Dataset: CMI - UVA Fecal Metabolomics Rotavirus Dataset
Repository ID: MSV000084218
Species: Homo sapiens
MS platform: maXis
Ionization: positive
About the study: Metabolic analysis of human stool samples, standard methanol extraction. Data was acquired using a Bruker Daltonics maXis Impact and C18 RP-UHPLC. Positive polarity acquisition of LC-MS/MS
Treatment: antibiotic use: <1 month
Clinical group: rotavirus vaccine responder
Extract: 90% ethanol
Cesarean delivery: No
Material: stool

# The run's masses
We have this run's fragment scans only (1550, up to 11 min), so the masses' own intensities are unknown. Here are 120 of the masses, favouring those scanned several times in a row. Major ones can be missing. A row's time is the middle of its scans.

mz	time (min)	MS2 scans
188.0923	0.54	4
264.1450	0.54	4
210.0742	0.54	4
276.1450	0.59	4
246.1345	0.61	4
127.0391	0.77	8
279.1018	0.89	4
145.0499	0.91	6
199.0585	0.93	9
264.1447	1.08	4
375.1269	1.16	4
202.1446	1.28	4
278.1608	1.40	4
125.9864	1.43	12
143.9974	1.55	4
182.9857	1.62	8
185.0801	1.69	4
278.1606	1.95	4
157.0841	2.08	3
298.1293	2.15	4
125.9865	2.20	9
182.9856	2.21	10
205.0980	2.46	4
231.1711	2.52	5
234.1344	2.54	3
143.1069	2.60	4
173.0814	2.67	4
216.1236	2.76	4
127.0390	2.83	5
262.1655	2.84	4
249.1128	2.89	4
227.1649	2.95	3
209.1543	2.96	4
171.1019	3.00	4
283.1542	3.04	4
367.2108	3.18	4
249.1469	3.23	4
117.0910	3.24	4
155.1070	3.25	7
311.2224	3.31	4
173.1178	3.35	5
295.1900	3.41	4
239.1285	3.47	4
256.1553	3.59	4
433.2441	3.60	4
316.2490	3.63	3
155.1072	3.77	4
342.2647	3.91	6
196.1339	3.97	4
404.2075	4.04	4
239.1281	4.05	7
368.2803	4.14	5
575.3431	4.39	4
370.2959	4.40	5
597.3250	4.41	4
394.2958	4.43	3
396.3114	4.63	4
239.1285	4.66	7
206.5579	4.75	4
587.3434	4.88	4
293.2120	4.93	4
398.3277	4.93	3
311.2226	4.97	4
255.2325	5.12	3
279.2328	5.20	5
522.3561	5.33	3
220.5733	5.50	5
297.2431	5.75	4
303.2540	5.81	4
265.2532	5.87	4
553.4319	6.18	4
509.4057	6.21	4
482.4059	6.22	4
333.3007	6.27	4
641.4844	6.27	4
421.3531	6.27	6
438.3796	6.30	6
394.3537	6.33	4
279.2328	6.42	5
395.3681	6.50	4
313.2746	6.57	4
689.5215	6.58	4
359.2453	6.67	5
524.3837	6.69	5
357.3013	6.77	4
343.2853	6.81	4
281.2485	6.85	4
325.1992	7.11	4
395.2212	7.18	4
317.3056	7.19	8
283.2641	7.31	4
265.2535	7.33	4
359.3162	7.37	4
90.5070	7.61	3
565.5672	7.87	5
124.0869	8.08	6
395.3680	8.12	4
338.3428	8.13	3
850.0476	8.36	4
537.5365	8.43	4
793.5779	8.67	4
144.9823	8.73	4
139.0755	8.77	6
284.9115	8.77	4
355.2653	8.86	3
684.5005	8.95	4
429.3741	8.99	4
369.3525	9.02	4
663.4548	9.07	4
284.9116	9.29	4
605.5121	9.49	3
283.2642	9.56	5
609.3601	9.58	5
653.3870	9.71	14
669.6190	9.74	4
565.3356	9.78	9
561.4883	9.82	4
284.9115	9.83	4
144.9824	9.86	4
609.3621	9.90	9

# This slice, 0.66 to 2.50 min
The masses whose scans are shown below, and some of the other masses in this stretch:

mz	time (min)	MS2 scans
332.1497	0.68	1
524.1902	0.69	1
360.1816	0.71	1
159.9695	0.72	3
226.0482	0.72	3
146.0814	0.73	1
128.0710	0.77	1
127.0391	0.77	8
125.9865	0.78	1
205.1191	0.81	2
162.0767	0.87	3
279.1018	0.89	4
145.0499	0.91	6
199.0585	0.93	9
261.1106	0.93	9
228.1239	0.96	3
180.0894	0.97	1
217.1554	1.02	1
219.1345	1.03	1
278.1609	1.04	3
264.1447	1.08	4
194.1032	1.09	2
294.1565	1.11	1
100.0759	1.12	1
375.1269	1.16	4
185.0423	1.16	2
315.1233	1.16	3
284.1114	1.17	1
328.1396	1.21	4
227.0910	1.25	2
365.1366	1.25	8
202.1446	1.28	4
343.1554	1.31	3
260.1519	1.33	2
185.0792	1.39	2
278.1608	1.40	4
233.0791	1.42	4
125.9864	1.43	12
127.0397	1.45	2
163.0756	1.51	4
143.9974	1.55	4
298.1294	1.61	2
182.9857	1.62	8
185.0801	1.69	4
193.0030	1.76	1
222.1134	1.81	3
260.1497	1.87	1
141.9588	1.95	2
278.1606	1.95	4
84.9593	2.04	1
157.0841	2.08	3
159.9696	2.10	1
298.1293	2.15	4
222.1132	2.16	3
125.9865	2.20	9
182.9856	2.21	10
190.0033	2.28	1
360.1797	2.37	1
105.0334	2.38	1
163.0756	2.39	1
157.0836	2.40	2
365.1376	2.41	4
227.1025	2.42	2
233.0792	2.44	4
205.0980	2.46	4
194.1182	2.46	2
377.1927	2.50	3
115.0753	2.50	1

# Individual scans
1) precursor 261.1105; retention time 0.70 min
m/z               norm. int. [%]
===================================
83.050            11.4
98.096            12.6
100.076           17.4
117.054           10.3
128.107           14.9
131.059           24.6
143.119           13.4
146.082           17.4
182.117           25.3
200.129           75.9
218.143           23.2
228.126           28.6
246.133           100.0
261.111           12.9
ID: Tentative composition C13H18NaO4+. This ion alone may not settle the call. Much of the strong signal is not assigned to this ion.

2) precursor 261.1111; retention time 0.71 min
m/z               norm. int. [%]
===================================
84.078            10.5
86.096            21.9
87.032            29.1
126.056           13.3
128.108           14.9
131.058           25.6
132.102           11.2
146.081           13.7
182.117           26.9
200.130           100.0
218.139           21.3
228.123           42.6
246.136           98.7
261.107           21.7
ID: Small ions: 132.102 C6H14NO2+, 86.096 C5H12N+. Possible markers: 86.096 (leucine or isoleucine immonium).

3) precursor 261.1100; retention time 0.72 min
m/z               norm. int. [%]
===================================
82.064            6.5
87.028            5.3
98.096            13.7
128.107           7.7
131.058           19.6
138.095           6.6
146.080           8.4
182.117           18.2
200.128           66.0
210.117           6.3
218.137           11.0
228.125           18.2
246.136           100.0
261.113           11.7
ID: Tentative composition C13H18NaO4+. This ion alone may not settle the call. Much of the strong signal is not assigned to this ion.

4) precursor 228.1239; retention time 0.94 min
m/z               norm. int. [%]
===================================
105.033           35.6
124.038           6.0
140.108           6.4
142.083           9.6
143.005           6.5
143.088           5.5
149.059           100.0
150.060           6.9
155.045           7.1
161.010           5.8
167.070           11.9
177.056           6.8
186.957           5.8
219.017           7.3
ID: The ion is C11H18NO4+.
Peak formulas, by exact mass:
- 167.070 C9H11O3+ (C2H7NO lost)
- 149.059 C9H9O2+
- 105.033 C7H5O+
Candidates for C11H14O4 [M+NH4]+, with the chance of each:
- 14% 2-(2-Hydroxyethoxy)ethyl benzoate, O=C(OCCOCCO)c1ccccc1
- 86% something else

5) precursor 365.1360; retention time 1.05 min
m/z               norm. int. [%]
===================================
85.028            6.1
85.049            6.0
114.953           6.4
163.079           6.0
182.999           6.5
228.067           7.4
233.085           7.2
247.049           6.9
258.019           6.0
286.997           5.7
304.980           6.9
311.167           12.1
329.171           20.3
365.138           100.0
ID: Tentative composition C20H22NaO5+. A better scan would help confirm this.

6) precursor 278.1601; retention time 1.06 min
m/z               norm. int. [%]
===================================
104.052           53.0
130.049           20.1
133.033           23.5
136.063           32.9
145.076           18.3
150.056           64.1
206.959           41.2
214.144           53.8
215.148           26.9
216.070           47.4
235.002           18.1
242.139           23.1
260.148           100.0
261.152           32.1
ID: The ion is C12H24NO6+. A better scan would help confirm this. Much of the strong signal is not assigned to this ion.

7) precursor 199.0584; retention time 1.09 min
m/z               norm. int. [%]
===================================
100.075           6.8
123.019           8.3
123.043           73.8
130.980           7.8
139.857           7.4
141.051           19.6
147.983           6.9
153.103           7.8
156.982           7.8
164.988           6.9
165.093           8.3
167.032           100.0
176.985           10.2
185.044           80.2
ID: Tentative composition C7H12NaO5+.
Peak formulas, by exact mass:
- 167.032 C6H8NaO4+ (CH4O lost)
- 123.043 C5H8NaO2+ (C2H4O3 lost)

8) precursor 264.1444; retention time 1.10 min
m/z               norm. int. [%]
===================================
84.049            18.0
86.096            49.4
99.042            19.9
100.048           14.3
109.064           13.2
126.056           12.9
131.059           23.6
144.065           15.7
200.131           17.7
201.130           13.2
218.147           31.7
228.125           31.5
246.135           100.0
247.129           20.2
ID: Tentative composition C11H22NO6+. Much of the strong signal is not assigned to this ion.

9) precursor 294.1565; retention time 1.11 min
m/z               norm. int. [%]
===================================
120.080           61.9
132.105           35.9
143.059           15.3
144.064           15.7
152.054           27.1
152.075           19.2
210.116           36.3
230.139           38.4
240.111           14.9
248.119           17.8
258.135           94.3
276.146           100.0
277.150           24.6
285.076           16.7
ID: The ion is C12H24NO7+. A better scan would help confirm this.

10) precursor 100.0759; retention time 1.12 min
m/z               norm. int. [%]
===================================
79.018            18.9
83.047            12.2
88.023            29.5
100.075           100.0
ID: The ion is C5H10NO+.

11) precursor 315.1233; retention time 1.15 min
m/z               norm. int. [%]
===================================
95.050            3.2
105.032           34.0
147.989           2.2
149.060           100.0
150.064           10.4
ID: Likely Diethylene glycol dibenzoate, O=C(OCCOCCOC(=O)c1ccccc1)c1ccccc1 (C18H18O5, [M+H]+). A better scan would help confirm this.
Peak formulas, by exact mass:
- 149.060 C9H9O2+ (piece *CCOC(=O)c1ccccc1)
Candidates for C18H18O5 [M+H]+, with the chance of each:
- 87% Diethylene glycol dibenzoate, O=C(OCCOCCOC(=O)c1ccccc1)c1ccccc1
- 13% something else

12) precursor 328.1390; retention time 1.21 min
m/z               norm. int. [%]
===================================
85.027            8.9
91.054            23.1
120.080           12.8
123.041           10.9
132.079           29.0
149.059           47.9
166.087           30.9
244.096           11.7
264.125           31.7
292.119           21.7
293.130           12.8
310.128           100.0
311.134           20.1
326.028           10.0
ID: Tentative composition C15H22NO7+.
Peak formulas, by exact mass:
- 310.128 C15H20NO6+ (H2O lost)
- 292.119 C15H18NO5+ (2 H2O lost)
- 166.087 C9H12NO2+ (C6H10O5 lost)
- 149.059 C9H9O2+ (C6H13NO5 lost)
- 120.080 C8H10N+
- 91.054 C7H7+

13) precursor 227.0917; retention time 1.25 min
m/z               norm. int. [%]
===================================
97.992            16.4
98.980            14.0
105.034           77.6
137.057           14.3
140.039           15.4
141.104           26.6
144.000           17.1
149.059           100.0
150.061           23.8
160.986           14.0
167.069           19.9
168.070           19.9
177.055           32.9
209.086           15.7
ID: Tentative composition C11H15O5+. Much of the strong signal is not assigned to this ion.

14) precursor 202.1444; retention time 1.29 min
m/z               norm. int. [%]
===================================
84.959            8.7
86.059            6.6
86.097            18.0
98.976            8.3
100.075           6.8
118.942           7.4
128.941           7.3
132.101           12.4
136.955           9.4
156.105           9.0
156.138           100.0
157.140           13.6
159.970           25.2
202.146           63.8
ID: Precursor loses CH2O2 to 156.138. Tentative formulas, best first: C10H20NO3+, score 0.72. Top candidate: [M+H]+ of C10H19NO3. Assuming C10H20NO3+: assigned product ions: 156.138 C9H18NO+, 86.097 C5H12N+.

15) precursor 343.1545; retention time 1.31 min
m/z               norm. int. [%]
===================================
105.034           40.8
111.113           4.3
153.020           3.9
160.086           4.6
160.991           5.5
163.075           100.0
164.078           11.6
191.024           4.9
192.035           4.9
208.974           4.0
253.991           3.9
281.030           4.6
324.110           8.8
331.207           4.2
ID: Tentatively Di(propylene glycol) dibenzoate, CC(COCC(C)OC(=O)c1ccccc1)OC(=O)c1ccccc1 (C20H22O5, [M+H]+). Likely class: Benzene and substituted derivatives.
Peak formulas, by exact mass:
- 163.075 C10H11O2+ (C10H12O3 lost)
- 105.034 C7H5O+
Candidates for C20H22O5 [M+H]+, with the chance of each:
- 52% Di(propylene glycol) dibenzoate, CC(COCC(C)OC(=O)c1ccccc1)OC(=O)c1ccccc1
- 8% 2-(2-benzoyloxypropoxy)propyl benzoate, CC(COC(=O)c1ccccc1)OCC(C)OC(=O)c1ccccc1
- 6% 3-(3-benzoyloxypropoxy)propyl benzoate, O=C(OCCCOCCCOC(=O)c1ccccc1)c1ccccc1
- 3% 3-(2-benzoyloxypropoxy)propyl benzoate, CC(COCCCOC(=O)c1ccccc1)OC(=O)c1ccccc1
- 31% something else

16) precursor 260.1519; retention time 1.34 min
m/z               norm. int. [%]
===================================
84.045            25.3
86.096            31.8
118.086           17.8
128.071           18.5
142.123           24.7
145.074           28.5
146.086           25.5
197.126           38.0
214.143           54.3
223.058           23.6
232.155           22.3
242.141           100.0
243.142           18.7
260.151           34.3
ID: Precursor loses H2O to 242.141. Small ions: 142.123 C8H16NO+, 128.071 C6H10NO2+, 86.096 C5H12N+. Possible markers: 86.096 (leucine or isoleucine immonium).

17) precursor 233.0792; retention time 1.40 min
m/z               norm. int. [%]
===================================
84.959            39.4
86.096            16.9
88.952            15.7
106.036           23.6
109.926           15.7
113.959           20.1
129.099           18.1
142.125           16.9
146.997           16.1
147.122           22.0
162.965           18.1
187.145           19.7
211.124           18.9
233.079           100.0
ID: Small ions: 86.096 C5H12N+. Possible markers: 86.096 (leucine or isoleucine immonium).

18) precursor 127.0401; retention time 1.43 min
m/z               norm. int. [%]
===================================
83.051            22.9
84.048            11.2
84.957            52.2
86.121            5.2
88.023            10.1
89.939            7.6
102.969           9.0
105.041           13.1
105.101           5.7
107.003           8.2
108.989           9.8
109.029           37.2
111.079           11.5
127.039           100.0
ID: Precursor loses H2O to 109.029, CO2 to 83.051. Small ions: 109.029 C6H5O2+.

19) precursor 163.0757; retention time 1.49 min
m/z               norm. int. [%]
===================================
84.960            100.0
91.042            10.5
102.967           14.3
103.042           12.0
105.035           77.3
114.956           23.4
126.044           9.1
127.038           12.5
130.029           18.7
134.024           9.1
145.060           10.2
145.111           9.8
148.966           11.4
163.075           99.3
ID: Ion C10H11O2+, likely [M+H]+ of C10H10O2; structure open. Much of the strong signal is not assigned to this ion.

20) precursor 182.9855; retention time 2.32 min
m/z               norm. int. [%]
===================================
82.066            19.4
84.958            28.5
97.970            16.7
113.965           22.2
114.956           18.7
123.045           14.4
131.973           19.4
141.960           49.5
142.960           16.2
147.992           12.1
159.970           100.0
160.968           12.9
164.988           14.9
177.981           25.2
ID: Reads as inorganic or metal-containing ion.

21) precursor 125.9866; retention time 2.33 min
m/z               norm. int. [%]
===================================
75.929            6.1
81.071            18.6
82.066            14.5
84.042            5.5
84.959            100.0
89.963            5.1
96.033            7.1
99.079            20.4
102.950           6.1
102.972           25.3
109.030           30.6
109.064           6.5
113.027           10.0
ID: Reads as inorganic or metal-containing ion.

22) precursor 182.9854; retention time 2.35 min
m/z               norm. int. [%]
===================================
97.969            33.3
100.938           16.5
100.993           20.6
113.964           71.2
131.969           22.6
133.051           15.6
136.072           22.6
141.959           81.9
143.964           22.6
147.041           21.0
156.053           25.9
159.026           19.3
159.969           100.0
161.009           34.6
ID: Reads as inorganic or metal-containing ion. A better scan would help confirm this.

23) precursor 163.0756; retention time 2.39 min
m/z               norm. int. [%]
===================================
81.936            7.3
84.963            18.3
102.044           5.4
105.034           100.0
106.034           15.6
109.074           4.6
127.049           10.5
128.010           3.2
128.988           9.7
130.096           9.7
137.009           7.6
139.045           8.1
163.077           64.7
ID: Tentative formulas, best first: C10H11O2+, score 0.25.

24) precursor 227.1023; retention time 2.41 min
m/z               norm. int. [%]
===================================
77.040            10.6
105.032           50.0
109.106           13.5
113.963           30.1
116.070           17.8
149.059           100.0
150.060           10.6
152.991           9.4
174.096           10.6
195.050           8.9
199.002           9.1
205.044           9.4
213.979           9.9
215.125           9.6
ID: The ion is C10H15N2O4+. A better scan would help confirm this.

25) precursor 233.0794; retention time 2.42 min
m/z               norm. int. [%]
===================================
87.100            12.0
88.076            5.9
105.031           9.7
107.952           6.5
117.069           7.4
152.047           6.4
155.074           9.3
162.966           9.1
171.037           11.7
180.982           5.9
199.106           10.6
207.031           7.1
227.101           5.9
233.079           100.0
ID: The ion is C11H14NaO4+. This ion alone may not settle the call.

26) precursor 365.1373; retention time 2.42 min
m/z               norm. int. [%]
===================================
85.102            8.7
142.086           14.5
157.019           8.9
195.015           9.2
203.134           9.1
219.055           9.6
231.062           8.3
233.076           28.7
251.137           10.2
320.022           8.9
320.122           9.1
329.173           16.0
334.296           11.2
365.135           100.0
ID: Tentative composition C20H22NaO5+. A better scan would help confirm this.

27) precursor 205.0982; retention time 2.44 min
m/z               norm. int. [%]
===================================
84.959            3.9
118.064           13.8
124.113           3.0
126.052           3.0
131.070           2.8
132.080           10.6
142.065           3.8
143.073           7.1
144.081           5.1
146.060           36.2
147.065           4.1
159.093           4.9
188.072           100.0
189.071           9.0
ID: The ion is C11H13N2O2+. A better scan would help confirm this.

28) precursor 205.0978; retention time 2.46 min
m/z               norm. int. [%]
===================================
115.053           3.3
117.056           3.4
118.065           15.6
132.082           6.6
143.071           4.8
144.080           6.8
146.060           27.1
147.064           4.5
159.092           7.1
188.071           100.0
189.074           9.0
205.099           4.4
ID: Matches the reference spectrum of Tryptophan. Formula C11H12N2O2, ion [M+H]+, structure NC(Cc1c[nH]c2ccccc12)C(=O)O. Could also be O=C(O)CNCc1c[nH]c2ccccc12. Class: Indoles and derivatives.
Peak formulas, by exact mass:
- 205.099 C11H13N2O2+ (precursor)
- 188.071 C11H10NO2+ (NH3 lost)
- 159.092 C10H11N2+ (CH2O2 lost)
- 146.060 C9H8NO+ (C2H5NO lost)
- 132.082 C9H10N+ (C2H3NO2 lost)
- 118.065 C8H8N+ (C3H5NO2 lost)
- 115.053 C9H7+ (C2H6N2O2 lost)

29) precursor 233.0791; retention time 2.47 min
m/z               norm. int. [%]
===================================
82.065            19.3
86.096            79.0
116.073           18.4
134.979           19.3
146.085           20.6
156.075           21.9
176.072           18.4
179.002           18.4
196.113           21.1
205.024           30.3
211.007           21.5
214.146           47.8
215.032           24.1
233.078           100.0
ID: Small ions: 86.096 C5H12N+, 82.065 C5H8N+. Possible markers: 86.096 (leucine or isoleucine immonium).

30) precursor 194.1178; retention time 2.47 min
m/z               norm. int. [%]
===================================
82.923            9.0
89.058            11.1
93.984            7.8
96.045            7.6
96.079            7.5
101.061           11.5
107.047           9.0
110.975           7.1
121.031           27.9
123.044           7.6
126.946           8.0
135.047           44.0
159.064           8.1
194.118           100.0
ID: Tentative composition C11H16NO2+.

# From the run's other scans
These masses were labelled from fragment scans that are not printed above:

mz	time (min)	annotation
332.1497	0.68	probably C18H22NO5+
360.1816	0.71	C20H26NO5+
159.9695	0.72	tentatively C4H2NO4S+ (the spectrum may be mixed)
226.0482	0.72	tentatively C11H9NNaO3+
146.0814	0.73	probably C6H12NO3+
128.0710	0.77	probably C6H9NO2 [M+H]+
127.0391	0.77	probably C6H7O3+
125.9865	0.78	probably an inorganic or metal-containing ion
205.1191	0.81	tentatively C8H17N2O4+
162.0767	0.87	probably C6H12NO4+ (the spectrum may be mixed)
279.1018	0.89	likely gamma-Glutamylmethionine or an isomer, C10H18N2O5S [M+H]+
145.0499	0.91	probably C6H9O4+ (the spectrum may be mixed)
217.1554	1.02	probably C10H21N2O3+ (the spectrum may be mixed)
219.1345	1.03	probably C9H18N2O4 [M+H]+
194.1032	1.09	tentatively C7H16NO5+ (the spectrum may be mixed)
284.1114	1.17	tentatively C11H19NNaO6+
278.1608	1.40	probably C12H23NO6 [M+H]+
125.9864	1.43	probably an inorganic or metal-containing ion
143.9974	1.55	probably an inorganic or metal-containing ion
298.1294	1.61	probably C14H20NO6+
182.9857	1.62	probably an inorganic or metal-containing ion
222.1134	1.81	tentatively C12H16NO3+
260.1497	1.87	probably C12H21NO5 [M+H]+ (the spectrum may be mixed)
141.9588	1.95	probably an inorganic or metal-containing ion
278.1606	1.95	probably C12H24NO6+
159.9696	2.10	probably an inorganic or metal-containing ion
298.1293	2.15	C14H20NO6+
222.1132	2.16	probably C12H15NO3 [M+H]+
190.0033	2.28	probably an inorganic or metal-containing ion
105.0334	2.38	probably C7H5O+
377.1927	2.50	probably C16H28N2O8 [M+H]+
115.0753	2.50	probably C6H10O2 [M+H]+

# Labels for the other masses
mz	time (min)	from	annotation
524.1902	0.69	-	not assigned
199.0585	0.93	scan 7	tentatively C7H12NaO5+
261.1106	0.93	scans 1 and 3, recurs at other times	tentatively C13H18NaO4+ (the spectrum may be mixed) (perhaps background, or a peak's tail)
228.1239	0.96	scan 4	C11H18NO4+
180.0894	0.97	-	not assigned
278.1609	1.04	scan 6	probably C12H24NO6+ (the spectrum may be mixed)
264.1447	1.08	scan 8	tentatively C11H22NO6+ (the spectrum may be mixed)
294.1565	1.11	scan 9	probably C12H24NO7+
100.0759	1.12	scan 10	probably C5H10NO+
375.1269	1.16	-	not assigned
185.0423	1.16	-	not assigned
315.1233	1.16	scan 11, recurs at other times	likely Diethylene glycol dibenzoate, C18H18O5 [M+H]+, usually a lab contaminant (perhaps background, or a peak's tail)
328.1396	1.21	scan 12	tentatively C15H22NO7+
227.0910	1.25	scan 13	tentatively C11H15O5+ (the spectrum may be mixed)
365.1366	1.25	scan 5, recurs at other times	tentatively C20H22NaO5+ (perhaps background, or a peak's tail)
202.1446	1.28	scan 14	not assigned
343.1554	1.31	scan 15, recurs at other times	tentatively Di(propylene glycol) dibenzoate, C20H22O5 [M+H]+, usually a lab contaminant (perhaps background, or a peak's tail)
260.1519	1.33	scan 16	not assigned
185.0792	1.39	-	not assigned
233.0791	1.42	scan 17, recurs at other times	not assigned (perhaps background, or a peak's tail)
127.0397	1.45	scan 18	not assigned
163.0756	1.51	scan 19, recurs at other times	probably C10H10O2 [M+H]+ (the spectrum may be mixed) (perhaps background, or a peak's tail)
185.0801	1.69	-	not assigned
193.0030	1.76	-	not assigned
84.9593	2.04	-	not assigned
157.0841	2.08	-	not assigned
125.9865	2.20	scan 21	probably an inorganic or metal-containing ion
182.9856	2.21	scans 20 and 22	probably an inorganic or metal-containing ion
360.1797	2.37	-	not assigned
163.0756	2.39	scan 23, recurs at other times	not assigned (perhaps background, or a peak's tail)
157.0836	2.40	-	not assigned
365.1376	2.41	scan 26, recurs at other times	tentatively C20H22NaO5+ (perhaps background, or a peak's tail)
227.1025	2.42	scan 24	probably C10H15N2O4+
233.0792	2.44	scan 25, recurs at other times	probably C11H14NaO4+ (perhaps background, or a peak's tail)
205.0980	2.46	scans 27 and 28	putatively Tryptophan or an isomer, C11H12N2O2 [M+H]+
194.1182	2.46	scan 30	tentatively C11H16NO2+